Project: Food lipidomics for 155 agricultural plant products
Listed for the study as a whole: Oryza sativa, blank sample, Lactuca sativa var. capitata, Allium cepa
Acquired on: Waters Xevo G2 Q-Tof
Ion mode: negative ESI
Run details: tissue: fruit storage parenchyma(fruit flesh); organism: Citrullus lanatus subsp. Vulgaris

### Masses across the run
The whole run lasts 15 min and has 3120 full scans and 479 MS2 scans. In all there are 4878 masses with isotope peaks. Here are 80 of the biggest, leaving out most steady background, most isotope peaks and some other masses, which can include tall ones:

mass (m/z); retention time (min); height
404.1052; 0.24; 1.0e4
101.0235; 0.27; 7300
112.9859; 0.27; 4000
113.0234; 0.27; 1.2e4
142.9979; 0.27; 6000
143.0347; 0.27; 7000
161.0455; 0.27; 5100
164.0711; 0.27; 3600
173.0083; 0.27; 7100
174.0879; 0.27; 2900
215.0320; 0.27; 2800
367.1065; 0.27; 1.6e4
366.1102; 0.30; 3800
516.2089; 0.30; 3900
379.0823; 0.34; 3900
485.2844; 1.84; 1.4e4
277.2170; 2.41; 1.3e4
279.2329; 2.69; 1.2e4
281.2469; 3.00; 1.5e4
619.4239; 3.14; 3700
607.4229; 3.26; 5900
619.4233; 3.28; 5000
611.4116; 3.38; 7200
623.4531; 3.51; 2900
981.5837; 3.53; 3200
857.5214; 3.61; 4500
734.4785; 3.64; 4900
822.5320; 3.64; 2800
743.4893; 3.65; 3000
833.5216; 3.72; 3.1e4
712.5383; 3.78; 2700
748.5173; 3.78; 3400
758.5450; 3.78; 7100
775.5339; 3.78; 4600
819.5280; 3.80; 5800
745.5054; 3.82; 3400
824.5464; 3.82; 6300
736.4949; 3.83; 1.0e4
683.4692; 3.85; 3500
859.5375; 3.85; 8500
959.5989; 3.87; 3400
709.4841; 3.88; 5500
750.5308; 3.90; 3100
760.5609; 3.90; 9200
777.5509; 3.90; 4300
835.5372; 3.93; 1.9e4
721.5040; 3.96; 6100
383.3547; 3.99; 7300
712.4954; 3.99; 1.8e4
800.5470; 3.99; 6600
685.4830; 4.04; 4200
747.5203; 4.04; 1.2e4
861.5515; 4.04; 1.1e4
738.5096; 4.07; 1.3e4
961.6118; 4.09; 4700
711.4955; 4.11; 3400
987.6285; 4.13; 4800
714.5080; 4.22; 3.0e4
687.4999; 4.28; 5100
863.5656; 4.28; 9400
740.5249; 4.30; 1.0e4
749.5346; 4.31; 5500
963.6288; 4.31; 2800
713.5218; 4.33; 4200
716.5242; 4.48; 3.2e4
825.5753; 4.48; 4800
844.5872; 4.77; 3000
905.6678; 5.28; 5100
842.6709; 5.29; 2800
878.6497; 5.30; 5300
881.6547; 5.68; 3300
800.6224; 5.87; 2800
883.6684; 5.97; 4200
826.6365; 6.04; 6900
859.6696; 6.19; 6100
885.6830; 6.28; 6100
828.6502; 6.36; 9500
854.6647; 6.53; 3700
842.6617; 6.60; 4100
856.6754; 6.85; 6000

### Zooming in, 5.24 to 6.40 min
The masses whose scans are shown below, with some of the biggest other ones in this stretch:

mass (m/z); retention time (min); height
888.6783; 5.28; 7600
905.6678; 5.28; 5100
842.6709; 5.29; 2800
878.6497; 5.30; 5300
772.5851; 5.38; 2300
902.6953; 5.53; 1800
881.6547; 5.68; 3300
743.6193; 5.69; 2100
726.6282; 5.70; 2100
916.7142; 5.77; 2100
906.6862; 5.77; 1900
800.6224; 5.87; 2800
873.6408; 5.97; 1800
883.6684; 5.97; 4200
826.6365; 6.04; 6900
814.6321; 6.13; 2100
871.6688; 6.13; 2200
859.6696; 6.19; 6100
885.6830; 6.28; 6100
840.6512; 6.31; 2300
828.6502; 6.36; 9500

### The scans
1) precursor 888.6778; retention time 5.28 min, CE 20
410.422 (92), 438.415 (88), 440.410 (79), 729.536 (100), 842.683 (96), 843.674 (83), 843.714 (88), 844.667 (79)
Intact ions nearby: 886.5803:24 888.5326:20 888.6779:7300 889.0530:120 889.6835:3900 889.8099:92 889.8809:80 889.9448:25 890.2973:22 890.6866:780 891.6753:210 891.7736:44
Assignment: Best ion formula, uncertain: C49H94NO12-.

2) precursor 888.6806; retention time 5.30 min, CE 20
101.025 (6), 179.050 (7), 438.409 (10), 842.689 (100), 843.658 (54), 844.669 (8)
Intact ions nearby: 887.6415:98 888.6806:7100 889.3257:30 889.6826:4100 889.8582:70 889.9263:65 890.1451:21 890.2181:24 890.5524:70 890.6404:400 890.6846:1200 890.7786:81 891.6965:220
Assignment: The ion is C49H94NO12-.

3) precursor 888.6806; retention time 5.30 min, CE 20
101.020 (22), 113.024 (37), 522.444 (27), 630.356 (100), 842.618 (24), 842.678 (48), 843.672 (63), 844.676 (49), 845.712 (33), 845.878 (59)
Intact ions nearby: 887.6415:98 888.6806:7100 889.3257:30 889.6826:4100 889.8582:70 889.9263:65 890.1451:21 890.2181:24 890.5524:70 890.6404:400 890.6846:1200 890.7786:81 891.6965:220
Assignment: Best ion formula, uncertain: C49H94NO12-. Some main peaks are unassigned, so the spectrum may be mixed.

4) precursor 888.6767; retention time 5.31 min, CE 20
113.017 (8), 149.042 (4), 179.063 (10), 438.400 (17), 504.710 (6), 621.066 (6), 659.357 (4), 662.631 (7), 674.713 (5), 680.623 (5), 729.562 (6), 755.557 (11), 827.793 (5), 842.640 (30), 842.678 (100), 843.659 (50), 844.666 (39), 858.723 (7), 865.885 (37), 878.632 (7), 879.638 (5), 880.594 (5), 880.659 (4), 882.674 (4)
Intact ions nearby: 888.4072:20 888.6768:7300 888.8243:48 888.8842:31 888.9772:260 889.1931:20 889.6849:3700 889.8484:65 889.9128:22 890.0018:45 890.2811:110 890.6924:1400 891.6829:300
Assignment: Best ion formula, uncertain: C49H94NO12-. (p = 0.79). Likely class: Sphingolipids.
Fragment ions: 843.659 C48H91O11- (loss of CH3NO); 842.678 C48H92NO10- (loss of CH2O2); 842.640 C47H88NO11- (loss of C2H6O); 755.557 C42H77NO10-•; 680.623 C42H82NO5-

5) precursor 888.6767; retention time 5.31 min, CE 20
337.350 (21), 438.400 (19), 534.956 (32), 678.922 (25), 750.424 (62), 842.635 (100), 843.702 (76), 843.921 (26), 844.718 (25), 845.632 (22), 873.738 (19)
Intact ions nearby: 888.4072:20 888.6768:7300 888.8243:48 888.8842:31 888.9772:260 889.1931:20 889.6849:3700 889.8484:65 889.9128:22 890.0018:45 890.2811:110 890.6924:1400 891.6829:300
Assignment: The ion is C49H94NO12-. A better scan would help confirm this. Some main peaks are unassigned, so the spectrum may be mixed.

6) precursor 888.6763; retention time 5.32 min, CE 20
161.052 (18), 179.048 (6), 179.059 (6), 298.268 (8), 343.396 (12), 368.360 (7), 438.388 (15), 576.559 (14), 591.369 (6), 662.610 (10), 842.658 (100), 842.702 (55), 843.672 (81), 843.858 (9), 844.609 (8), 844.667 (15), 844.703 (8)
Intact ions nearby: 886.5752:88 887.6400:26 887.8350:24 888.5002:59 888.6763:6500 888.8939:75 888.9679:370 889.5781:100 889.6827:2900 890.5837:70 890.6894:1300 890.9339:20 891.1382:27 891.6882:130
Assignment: The ion is C49H94NO12-. A better scan would help confirm this.

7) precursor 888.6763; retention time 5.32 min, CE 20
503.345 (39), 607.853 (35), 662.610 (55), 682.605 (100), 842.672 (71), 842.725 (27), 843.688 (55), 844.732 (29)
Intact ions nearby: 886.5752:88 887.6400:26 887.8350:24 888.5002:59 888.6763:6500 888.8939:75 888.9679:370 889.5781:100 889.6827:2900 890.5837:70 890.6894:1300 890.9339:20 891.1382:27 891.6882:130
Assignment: Best ion formula, uncertain: C49H94NO12-. A better scan would help confirm this.

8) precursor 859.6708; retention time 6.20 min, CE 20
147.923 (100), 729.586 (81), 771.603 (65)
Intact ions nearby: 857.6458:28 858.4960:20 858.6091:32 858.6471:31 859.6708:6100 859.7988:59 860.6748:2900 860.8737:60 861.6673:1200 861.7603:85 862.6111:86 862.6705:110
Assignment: Best ion formula, uncertain: C52H91O9-. A better scan would help confirm this.

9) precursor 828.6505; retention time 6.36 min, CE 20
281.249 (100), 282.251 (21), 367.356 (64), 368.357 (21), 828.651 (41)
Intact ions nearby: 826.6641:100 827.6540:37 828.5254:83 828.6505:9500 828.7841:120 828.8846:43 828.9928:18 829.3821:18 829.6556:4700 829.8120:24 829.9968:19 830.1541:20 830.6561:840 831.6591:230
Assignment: Ion C47H91NO8P-, likely [M-H]- of C47H92NO8P; structure open.

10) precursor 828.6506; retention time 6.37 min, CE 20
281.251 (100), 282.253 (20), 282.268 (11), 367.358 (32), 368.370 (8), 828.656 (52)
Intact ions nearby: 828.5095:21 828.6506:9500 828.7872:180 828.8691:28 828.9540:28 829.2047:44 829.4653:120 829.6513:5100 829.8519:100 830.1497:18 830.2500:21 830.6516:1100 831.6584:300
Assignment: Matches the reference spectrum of PE 18:1_24:0: C47H92NO8P, ion [M-H]-.
Fragment ions: 828.656 C47H91NO8P- (precursor); 367.358 C24H47O2-

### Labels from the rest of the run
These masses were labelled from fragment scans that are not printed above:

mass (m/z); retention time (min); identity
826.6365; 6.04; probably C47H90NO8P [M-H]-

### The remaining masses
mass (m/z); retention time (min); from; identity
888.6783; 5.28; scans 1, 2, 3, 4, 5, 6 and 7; tentatively C49H94NO12-, which with 842.6709, 878.6497 and 905.6678 fits [M+HCOO]- of C48H93NO10
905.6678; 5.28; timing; probably [M+NO3]- of the molecule that gives 888.6783 (tentatively C48H93NO10)
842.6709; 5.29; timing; probably [M-H]- of the molecule that gives 888.6783 (tentatively C48H93NO10)
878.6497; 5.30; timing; probably [M+Cl]- of the molecule that gives 888.6783 (tentatively C48H93NO10)
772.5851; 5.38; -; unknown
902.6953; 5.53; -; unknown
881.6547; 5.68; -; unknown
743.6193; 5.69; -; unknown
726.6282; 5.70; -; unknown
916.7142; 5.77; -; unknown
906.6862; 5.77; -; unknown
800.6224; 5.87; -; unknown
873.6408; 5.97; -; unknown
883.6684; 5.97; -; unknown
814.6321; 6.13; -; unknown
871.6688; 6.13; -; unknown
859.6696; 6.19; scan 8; tentatively C52H91O9-
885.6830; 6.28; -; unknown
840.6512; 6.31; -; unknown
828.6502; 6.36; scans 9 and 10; putatively PE 18:1_24:0, C47H92NO8P [M-H]-

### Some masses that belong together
- At 5.28 min, 4 masses probably come from one molecule, C48H93NO10: 888.6783 [M+HCOO]-, 842.6709 [M-H]-, 878.6497 [M+Cl]- and 905.6678 [M+NO3]-.